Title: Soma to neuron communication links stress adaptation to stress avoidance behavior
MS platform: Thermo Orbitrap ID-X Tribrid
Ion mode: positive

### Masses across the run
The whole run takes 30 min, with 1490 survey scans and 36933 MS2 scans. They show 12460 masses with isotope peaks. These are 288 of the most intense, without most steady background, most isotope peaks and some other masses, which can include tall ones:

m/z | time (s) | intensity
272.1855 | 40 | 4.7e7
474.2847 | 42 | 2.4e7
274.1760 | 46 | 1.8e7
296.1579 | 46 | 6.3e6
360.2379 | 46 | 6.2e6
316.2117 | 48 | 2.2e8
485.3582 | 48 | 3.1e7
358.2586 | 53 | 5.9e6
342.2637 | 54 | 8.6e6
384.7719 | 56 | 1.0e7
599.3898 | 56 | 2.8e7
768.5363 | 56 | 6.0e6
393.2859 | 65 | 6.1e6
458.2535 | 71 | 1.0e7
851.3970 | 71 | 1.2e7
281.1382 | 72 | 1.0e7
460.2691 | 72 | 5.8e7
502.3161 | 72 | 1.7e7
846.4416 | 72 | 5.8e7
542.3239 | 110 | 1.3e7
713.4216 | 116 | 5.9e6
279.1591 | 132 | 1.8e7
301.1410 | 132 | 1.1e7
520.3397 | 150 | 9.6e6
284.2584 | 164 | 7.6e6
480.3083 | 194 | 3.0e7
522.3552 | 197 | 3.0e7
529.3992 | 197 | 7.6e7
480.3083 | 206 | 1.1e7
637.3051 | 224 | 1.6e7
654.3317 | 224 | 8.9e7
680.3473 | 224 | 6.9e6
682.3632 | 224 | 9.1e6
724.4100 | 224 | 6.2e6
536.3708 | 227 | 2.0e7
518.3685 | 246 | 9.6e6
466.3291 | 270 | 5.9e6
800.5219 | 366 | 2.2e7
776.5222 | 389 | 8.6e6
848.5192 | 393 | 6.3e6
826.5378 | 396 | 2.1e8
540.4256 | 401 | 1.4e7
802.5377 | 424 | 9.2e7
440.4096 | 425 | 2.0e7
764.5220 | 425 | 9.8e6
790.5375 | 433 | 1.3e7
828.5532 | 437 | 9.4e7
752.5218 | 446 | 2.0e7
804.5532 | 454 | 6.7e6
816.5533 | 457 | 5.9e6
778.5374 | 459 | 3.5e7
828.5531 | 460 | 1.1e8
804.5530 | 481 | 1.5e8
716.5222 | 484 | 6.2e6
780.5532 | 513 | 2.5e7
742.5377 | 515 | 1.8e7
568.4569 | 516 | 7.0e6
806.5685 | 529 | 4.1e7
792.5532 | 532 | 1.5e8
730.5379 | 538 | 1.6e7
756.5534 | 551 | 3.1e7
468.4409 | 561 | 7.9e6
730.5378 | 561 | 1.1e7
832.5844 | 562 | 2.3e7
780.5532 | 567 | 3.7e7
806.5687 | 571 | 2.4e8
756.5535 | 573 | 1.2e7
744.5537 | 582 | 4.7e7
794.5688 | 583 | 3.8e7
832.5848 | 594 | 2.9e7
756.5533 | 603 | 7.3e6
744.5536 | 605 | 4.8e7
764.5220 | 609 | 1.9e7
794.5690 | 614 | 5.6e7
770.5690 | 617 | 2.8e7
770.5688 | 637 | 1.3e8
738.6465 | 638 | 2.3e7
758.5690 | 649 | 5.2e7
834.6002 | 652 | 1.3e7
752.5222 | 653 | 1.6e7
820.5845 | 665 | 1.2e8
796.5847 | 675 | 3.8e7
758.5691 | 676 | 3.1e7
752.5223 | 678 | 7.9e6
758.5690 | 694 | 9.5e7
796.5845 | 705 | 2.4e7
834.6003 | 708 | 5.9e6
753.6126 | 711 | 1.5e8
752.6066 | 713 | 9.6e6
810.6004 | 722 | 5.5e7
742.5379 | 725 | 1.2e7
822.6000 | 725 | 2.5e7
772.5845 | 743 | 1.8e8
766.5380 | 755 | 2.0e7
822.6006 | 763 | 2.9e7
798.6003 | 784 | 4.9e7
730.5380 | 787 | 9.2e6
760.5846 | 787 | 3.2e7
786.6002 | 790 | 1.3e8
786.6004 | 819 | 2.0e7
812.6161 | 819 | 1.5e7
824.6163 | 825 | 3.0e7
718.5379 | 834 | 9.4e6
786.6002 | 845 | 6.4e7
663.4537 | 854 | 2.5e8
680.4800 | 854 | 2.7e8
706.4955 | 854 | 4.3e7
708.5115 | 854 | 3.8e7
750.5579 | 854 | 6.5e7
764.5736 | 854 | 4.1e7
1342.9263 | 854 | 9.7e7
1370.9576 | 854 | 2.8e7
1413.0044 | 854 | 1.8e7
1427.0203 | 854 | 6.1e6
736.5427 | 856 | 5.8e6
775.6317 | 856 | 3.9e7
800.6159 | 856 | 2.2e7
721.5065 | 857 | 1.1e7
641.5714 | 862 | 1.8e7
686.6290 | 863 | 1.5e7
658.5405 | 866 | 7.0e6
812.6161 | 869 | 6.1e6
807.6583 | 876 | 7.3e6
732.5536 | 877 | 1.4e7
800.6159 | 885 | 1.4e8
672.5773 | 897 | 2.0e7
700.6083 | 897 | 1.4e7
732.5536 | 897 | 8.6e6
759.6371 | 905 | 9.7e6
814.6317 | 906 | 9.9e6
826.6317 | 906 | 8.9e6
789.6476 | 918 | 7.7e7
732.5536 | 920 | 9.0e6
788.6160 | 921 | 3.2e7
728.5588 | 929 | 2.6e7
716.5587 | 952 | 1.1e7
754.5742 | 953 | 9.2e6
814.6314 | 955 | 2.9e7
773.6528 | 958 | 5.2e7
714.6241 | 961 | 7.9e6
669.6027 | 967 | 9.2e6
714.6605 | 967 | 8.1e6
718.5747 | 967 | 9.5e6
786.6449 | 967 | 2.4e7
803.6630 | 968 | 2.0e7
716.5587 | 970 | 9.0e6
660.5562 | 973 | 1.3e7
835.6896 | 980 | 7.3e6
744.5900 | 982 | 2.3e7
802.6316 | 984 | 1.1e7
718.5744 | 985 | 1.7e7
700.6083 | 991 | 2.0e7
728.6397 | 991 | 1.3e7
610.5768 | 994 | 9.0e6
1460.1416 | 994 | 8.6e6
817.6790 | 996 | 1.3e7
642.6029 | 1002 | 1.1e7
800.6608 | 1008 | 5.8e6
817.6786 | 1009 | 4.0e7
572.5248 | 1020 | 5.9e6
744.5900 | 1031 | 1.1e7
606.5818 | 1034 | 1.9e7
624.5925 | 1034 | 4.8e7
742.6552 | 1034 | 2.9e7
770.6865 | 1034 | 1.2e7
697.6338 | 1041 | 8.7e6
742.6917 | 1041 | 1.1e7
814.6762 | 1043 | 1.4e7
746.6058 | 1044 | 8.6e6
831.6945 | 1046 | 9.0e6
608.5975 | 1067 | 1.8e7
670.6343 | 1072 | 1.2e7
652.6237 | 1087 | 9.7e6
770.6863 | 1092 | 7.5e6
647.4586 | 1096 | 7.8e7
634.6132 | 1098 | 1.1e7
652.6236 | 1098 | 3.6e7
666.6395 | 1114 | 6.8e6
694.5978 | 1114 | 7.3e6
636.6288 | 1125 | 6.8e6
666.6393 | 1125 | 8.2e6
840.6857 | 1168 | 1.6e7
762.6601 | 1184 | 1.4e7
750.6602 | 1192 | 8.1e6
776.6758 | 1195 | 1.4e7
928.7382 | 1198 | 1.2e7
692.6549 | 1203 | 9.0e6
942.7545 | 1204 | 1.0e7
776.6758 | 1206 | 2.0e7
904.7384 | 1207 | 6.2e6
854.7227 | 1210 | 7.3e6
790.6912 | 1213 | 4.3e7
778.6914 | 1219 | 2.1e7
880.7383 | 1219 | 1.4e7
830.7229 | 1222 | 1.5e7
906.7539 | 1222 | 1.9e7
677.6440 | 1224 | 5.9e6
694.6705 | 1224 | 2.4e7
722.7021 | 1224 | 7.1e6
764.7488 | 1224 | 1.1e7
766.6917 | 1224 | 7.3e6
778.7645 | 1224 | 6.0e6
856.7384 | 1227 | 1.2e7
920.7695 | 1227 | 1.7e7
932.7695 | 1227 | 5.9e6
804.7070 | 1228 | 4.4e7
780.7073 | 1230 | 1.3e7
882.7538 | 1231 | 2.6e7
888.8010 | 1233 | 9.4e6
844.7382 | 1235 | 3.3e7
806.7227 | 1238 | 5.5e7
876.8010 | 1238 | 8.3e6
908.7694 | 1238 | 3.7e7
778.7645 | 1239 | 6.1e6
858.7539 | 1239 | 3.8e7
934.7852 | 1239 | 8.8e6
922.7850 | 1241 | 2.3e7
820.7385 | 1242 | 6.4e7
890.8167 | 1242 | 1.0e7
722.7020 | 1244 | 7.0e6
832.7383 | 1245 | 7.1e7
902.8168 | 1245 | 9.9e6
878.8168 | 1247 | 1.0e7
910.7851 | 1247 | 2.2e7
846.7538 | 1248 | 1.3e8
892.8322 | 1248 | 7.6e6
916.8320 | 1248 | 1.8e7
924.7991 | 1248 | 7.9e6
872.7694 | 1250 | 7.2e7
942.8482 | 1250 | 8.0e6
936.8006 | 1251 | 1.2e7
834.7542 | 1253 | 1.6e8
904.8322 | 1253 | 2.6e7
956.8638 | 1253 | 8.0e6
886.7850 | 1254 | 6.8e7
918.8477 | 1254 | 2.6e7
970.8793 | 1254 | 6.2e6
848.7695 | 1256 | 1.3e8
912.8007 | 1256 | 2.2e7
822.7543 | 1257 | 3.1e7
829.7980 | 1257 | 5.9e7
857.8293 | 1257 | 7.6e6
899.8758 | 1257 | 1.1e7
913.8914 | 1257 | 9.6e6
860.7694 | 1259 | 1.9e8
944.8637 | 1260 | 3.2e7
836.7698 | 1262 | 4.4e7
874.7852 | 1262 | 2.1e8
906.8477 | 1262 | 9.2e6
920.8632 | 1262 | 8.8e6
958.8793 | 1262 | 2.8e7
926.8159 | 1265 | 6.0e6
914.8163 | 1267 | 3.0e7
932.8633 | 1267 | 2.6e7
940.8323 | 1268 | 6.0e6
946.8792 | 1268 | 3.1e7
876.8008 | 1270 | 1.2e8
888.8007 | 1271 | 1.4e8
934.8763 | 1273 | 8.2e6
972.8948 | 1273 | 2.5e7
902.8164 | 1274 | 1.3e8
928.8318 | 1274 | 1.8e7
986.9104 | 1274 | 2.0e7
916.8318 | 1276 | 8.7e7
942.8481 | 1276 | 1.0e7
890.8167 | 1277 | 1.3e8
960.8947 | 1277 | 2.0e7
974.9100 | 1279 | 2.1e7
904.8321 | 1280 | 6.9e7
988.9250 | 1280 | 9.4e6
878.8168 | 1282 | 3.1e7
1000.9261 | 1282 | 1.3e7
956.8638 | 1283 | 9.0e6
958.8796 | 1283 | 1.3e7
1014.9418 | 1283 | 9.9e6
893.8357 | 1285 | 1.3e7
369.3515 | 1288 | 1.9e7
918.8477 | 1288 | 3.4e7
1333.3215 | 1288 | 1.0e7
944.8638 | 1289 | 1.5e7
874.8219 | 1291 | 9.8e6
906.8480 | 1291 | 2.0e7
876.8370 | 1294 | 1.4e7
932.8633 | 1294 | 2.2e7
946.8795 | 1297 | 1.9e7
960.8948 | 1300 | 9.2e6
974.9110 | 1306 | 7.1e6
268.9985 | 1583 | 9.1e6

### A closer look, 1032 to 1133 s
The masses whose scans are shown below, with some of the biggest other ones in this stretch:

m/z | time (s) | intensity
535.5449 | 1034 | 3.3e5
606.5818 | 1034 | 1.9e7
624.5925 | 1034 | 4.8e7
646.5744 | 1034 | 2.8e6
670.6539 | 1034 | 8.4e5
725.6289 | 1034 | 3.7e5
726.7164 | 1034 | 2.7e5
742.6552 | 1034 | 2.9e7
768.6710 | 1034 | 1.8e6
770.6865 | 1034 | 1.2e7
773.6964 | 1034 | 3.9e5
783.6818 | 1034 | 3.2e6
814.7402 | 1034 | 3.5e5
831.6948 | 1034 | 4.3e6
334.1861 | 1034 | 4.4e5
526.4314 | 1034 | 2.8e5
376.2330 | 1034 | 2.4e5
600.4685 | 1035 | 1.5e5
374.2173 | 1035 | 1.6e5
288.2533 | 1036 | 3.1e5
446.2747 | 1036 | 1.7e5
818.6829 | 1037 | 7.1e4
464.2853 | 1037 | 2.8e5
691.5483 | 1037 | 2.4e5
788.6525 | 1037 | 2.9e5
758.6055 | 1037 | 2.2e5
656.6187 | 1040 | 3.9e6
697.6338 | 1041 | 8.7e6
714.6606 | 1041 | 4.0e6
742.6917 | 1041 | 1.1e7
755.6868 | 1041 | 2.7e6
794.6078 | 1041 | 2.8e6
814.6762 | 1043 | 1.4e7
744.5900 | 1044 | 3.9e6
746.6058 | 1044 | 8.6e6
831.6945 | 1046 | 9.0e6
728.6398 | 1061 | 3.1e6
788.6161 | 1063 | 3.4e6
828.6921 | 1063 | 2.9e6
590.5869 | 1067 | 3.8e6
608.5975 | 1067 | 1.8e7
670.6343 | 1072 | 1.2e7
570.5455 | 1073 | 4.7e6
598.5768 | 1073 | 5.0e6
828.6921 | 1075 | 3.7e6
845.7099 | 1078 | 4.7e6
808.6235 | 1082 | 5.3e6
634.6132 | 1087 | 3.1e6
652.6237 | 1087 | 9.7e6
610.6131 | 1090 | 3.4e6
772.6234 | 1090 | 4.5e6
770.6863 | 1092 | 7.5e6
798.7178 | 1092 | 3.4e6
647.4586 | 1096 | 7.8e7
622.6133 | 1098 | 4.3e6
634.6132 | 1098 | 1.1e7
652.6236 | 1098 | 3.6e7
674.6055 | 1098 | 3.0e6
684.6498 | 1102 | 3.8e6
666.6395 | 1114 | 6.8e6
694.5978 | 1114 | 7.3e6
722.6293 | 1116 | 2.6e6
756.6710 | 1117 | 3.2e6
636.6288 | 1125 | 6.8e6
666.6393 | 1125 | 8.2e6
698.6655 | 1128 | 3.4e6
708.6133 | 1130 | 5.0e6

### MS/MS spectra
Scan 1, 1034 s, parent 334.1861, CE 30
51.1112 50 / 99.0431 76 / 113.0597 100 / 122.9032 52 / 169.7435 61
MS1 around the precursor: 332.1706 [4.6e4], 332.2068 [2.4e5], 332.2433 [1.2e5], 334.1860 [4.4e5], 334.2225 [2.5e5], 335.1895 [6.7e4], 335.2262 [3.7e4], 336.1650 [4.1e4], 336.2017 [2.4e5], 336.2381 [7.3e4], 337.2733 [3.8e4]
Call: Ion formula probably C15H28NO7+.
Annotated peaks: 99.0431 C5H7O2+; 113.0597 C6H9O2+

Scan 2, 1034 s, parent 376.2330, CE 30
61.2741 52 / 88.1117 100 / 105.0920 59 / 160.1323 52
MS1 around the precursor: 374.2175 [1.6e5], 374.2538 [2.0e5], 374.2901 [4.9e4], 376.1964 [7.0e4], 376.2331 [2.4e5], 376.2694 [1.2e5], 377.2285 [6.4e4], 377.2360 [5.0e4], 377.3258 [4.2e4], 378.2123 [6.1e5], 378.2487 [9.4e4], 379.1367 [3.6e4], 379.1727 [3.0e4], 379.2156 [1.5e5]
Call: Ion formula probably C18H34NO7+. This scan alone may not settle the call.
Annotated peaks: 88.1117 C5H14N+; 160.1323 C8H18NO2+

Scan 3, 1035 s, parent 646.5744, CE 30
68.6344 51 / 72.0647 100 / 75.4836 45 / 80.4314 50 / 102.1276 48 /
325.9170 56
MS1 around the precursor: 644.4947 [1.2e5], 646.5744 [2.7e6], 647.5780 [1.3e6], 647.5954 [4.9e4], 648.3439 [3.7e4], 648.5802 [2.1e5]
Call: Ion formula C39H77NNaO4+; adduct and structure open. This ion alone may not settle the call. Much of the strong signal is not assigned to this ion.

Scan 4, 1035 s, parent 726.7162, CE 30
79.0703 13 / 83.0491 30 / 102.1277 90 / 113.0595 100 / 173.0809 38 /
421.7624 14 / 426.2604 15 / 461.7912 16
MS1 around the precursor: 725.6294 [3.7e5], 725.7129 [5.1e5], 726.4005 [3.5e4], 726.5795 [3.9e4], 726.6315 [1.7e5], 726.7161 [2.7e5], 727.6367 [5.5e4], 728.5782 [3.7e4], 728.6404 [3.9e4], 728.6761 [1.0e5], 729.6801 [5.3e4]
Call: Small ions: 173.0809 C8H13O4+, 113.0595 C6H9O2+, 102.1277 C6H16N+, 83.0491 C5H7O+. No formula scored well. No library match.

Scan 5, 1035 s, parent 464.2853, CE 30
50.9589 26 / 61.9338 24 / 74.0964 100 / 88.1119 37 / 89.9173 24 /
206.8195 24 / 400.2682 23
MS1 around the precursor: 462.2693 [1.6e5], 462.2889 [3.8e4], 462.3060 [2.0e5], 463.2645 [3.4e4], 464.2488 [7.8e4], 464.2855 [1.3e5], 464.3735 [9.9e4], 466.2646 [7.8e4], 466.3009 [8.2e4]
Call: Small ions: 88.1119 C5H14N+, 74.0964 C4H12N+. Candidate ion formulas, none certain: C22H42NO9+, score 0.39. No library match. The spectrum may be mixed.

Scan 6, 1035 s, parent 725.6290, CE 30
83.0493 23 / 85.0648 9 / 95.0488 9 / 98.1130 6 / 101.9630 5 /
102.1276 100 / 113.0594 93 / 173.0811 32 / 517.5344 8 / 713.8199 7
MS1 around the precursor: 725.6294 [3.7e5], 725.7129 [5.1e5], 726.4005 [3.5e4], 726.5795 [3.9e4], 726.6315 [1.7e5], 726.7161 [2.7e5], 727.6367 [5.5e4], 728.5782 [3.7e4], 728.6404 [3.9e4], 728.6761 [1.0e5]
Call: Ion formula probably C44H85O7+. This ion alone may not settle the call. The spectrum may be mixed.
Annotated peaks: 83.0493 C5H7O+; 85.0648 C5H9O+; 95.0488 C6H7O+; 113.0594 C6H9O2+; 173.0811 C8H13O4+; 517.5344 C36H69O+

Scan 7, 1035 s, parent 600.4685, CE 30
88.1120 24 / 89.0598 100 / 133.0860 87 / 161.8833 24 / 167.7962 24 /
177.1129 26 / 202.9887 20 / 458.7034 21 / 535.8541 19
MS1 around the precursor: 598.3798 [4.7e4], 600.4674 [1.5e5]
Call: Ion formula C30H66NO10+; adduct and structure open. This scan alone may not settle the call.
Annotated peaks: 89.0598 C4H9O2+; 133.0860 C6H13O3+

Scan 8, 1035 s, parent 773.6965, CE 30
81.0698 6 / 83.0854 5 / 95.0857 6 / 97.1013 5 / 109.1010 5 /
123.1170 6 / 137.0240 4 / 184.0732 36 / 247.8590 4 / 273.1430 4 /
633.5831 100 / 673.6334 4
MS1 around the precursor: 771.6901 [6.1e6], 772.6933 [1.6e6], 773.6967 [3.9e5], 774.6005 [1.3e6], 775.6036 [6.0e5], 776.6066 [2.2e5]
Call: Small ions: 123.1170 C9H15+, 95.0857 C7H11+, 81.0698 C6H9+. No formula scored well. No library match.

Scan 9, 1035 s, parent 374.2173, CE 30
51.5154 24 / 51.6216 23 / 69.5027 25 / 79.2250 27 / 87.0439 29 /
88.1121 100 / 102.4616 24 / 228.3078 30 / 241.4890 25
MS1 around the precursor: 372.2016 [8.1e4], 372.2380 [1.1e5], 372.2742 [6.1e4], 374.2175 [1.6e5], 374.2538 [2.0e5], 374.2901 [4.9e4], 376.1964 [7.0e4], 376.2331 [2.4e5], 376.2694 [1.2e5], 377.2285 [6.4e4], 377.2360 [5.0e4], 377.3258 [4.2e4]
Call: Ion formula probably C18H32NO7+. This scan alone may not settle the call. Much of the strong signal is not assigned to this ion. The spectrum may be mixed.

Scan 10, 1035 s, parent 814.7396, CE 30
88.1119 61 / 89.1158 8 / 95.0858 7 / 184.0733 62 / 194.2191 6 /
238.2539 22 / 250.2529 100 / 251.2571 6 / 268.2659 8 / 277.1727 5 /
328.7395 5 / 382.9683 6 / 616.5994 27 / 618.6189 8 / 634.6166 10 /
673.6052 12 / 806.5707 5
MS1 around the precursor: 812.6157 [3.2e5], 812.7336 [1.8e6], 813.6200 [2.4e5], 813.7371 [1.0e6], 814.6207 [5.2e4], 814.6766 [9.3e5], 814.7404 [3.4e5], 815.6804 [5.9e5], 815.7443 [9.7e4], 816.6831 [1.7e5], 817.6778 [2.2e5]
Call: Small ions: 95.0858 C7H11+, 88.1119 C5H14N+. No formula scored well. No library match. The spectrum may be mixed.

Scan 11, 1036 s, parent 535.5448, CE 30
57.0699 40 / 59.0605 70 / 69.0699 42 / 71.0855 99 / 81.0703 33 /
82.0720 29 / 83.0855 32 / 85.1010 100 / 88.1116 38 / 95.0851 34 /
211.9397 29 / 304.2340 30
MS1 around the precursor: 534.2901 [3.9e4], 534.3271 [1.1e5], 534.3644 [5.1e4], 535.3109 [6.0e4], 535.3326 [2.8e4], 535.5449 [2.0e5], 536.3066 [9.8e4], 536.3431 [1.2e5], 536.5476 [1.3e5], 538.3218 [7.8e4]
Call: Ion formula probably C36H71O2+. The spectrum may be mixed.
Annotated peaks: 57.0699 C4H9+; 69.0699 C5H9+; 71.0855 C5H11+; 81.0703 C6H9+; 83.0855 C6H11+; 85.1010 C6H13+; 95.0851 C7H11+

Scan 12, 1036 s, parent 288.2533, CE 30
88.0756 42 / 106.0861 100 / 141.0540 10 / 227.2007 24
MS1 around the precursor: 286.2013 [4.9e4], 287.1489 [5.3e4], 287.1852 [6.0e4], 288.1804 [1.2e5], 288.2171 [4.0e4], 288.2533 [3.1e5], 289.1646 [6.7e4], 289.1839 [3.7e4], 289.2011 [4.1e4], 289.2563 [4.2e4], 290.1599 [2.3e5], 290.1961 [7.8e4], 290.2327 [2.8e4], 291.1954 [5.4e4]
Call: Lauryl diethanolamide, CCCCCCCCCCCC(=O)N(CCO)CCO or a close isomer (C16H33NO3, [M+H]+).
Annotated peaks: 88.0756 C4H10NO+; 106.0861 C4H12NO2+; 227.2007 C14H27O2+
Structure candidates for C16H33NO3 [M+H]+, most likely first: 0.16 Lauryl diethanolamide, CCCCCCCCCCCC(=O)N(CCO)CCO; 0.84 none of these

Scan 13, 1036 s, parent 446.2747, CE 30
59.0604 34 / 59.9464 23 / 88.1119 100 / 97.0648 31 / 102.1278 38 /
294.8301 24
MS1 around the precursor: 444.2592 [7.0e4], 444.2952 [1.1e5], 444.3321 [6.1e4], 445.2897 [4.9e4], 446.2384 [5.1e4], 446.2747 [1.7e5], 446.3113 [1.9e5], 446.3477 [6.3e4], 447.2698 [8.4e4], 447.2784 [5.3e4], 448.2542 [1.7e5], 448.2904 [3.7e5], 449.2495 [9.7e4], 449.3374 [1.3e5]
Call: Small ions: 102.1278 C6H16N+, 97.0648 C6H9O+, 88.1119 C5H14N+, 59.0604 C2H7N2+. No formula scored well. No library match. The spectrum may be mixed.

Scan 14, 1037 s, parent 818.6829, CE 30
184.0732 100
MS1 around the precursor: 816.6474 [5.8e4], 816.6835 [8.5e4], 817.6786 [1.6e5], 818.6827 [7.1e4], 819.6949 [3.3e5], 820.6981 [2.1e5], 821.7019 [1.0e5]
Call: Likely the lipid PC O-38:2 (C46H90NO7P, [M+NH4]+). The selected precursor is its M+1 isotope peak.

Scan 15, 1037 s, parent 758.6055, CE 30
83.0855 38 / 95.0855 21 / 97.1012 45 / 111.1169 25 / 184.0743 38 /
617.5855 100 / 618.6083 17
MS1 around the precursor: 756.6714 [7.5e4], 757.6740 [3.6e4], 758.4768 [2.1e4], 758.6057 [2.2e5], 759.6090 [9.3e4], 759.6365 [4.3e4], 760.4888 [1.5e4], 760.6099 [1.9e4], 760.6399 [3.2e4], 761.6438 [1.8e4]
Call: Ion formula C43H85NO7P+; adduct and structure open.
Annotated peaks: 83.0855 C6H11+; 95.0855 C7H11+; 97.1012 C7H13+; 111.1169 C8H15+; 617.5855 C41H77O3+

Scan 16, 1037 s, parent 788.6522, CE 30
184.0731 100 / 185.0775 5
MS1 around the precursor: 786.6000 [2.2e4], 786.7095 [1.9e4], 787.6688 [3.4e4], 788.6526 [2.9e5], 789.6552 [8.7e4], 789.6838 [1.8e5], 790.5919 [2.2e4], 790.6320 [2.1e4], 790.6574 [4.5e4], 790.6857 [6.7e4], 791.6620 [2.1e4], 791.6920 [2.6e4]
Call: ether phosphatidylcholine; PC O-37:1; C45H90NO7P; [M+H]+. Sum composition; the individual chains are not resolved.
Annotated peaks: 184.0731 C5H15NO4P+

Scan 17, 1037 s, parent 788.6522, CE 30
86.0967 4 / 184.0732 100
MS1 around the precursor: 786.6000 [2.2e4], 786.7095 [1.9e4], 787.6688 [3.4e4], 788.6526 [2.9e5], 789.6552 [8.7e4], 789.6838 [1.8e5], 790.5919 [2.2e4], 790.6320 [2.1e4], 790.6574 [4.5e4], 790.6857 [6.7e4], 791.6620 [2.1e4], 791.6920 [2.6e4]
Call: Level 3: PC O-37:1 | C45H90NO7P | [M+H]+.
Annotated peaks: 184.0732 C5H15NO4P+

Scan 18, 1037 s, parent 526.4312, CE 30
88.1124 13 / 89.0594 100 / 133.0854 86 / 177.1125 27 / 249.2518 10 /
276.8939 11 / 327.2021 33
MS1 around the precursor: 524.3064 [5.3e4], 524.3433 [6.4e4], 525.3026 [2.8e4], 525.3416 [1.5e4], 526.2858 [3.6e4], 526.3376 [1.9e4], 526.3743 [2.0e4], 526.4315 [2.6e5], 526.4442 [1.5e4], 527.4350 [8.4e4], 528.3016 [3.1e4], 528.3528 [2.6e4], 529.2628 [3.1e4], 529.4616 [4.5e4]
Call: Ion C27H60NO8+, likely [M+NH4]+ of C27H56O8; structure open.
Structure candidates for C27H56O8 [M+NH4]+, most likely first: 0.19 CCCCCCCCCCCCCOCCOCCOCCOCCOCCOCCOCCO; 0.10 CCCCCCCCCCCC(C)OCCOCCOCCOCCOCCOCCOCCO (in silico); 0.71 none of these

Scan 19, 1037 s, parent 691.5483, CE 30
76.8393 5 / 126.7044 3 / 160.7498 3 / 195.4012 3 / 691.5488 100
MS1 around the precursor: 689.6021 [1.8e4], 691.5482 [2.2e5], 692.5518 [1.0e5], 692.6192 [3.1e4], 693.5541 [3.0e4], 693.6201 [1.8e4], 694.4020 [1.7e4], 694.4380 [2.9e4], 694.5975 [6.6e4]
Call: Ion formula C40H76NaO7+; adduct and structure open. This ion alone may not settle the call.

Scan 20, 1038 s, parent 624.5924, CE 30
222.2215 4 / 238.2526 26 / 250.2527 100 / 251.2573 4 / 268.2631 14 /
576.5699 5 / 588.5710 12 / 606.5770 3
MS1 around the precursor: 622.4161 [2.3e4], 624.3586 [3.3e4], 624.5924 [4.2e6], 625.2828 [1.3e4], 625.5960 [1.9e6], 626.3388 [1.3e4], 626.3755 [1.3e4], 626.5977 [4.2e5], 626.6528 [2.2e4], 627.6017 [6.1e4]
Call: Ion formula C39H78NO4+; adduct and structure open.
Annotated peaks: 238.2526 C16H32N+; 250.2527 C17H32N+; 268.2631 C17H34NO+; 576.5699 C38H74NO2+; 588.5710 C39H74NO2+

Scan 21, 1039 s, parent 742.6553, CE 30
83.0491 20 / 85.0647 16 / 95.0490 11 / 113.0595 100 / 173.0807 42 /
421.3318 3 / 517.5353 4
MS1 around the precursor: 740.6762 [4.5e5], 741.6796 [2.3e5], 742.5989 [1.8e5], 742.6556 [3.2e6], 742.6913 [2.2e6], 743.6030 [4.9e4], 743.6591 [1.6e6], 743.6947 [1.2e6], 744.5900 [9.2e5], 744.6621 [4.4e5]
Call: Formula only (level 4): ion C44H88NO7+; adduct uncertain.
Annotated peaks: 83.0491 C5H7O+; 85.0647 C5H9O+; 95.0490 C6H7O+; 113.0595 C6H9O2+; 173.0807 C8H13O4+

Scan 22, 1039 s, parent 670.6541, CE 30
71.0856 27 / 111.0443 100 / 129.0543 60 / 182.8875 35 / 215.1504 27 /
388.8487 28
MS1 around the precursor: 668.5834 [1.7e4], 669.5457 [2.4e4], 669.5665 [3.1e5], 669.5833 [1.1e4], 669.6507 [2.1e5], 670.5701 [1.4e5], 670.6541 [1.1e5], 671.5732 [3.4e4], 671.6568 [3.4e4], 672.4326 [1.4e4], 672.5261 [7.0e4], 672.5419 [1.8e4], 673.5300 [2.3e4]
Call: Tentatively the lipid Cer 41:1;O3 (C41H81NO4, [M+NH4]+). The selected precursor is its M+1 isotope peak. The spectrum may be mixed.

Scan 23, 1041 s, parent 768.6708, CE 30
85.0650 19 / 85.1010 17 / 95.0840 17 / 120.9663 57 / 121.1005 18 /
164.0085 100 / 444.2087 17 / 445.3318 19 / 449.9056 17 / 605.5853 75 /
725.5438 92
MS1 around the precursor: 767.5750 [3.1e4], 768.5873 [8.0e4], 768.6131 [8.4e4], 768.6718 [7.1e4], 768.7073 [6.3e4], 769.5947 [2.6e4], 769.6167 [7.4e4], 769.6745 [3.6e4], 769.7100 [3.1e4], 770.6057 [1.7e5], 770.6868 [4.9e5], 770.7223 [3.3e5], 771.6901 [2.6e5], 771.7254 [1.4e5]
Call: Small ions: 121.1005 C9H13+, 85.1010 C6H13+, 85.0650 C5H9O+. No formula scored well. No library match. The spectrum may be mixed.

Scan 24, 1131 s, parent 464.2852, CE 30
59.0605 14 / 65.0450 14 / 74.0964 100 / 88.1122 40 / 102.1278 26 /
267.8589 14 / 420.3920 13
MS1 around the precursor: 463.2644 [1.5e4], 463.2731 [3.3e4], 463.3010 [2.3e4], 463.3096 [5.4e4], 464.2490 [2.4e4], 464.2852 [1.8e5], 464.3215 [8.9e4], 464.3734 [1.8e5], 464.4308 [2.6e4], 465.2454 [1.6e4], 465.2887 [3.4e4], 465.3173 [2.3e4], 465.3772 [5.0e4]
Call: Ion formula probably C22H42NO9+. This ion alone may not settle the call. The spectrum may be mixed.
Annotated peaks: 74.0964 C4H12N+; 88.1122 C5H14N+; 102.1278 C6H16N+

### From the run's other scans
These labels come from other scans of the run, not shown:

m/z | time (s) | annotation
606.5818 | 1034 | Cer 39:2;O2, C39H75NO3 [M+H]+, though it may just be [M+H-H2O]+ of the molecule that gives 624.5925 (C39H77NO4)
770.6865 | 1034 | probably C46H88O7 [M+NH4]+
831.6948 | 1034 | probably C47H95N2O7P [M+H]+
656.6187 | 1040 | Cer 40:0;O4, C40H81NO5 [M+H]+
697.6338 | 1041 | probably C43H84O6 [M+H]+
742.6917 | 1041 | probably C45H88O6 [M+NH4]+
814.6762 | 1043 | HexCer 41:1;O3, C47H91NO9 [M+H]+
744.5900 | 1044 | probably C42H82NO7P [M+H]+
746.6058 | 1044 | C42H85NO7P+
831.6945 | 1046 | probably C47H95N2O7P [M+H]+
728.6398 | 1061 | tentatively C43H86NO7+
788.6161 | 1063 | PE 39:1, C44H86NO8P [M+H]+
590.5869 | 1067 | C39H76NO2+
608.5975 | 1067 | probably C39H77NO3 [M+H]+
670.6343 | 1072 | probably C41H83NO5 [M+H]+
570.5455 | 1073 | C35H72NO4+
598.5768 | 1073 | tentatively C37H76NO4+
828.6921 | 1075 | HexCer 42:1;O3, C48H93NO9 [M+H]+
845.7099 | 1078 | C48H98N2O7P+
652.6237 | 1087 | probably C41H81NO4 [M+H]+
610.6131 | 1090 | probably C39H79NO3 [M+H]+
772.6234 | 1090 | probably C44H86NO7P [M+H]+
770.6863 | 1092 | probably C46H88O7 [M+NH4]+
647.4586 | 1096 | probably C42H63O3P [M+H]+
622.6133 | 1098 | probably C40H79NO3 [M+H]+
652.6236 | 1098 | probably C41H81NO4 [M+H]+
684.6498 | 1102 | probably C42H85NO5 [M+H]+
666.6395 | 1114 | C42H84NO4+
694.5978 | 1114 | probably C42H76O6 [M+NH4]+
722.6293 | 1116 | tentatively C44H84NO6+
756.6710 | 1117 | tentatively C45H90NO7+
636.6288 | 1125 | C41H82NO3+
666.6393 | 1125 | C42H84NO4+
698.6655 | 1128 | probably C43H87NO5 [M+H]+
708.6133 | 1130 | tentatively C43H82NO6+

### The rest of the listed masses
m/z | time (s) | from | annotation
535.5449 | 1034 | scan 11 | tentatively C36H71O2+ (the spectrum may be mixed)
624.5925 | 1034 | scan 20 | C39H78NO4+, which with 646.5744 fits [M+H]+ of C39H77NO4
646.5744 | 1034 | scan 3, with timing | probably [M+Na]+ of the molecule that gives 624.5925 (C39H77NO4)
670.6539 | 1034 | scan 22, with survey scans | probably an isotope peak of 669.6505
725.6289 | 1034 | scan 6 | tentatively C44H85O7+ (the spectrum may be mixed)
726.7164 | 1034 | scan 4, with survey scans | probably an isotope peak of 725.7129
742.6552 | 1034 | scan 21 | C44H88NO7+
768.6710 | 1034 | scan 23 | unknown
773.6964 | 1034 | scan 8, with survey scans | probably an isotope peak of 770.6865
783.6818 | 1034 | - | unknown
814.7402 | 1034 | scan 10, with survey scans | probably an isotope peak of 812.7336
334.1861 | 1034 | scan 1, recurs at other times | tentatively C15H28NO7+ (perhaps background, or a peak's tail)
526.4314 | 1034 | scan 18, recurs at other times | probably C27H56O8 [M+NH4]+ (perhaps background, or a peak's tail)
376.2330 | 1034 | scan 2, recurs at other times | tentatively C18H34NO7+ (perhaps background, or a peak's tail)
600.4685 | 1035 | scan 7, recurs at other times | probably C30H66NO10+ (perhaps background, or a peak's tail)
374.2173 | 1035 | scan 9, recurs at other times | tentatively C18H32NO7+ (the spectrum may be mixed) (perhaps background, or a peak's tail)
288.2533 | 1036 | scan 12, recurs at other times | Lauryl diethanolamide or an isomer, C16H33NO3 [M+H]+, usually a lab contaminant (perhaps background, or a peak's tail)
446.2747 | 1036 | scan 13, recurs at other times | unknown (perhaps background, or a peak's tail)
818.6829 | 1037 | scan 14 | perhaps an isotope peak of C46H94N2O7P+
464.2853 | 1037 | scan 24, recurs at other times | tentatively C22H42NO9+ (the spectrum may be mixed) (perhaps background, or a peak's tail)
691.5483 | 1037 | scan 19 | probably C40H76NaO7+
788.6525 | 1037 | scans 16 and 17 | PC O-37:1, C45H90NO7P [M+H]+
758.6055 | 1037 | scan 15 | C43H85NO7P+
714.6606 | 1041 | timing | probably [M+NH4]+ of the molecule that gives 697.6338 (C43H84O6)
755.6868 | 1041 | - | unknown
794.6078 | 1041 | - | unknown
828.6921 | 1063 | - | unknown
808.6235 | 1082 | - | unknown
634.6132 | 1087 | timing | probably [M+H-H2O]+ of the molecule that gives 652.6237 (C41H81NO4)
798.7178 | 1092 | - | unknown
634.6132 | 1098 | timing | probably [M+H-H2O]+ of the molecule that gives 652.6236 (C41H81NO4)
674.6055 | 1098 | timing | probably [M+Na]+ of the molecule that gives 652.6236 (C41H81NO4)

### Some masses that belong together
- At 1034 s, 2 masses probably come from one molecule, C39H77NO4: 624.5925 [M+H]+ and 646.5744 [M+Na]+.
- At 1041 s, 2 masses probably come from one molecule, C43H84O6: 697.6338 [M+H]+ and 714.6606 [M+NH4]+.
- At 1087 s, 2 masses probably come from one molecule, C41H81NO4: 652.6237 [M+H]+ and 634.6132 [M+H-H2O]+.
- At 1098 s, 3 masses probably come from one molecule, C41H81NO4: 652.6236 [M+H]+, 674.6055 [M+Na]+ and 634.6132 [M+H-H2O]+.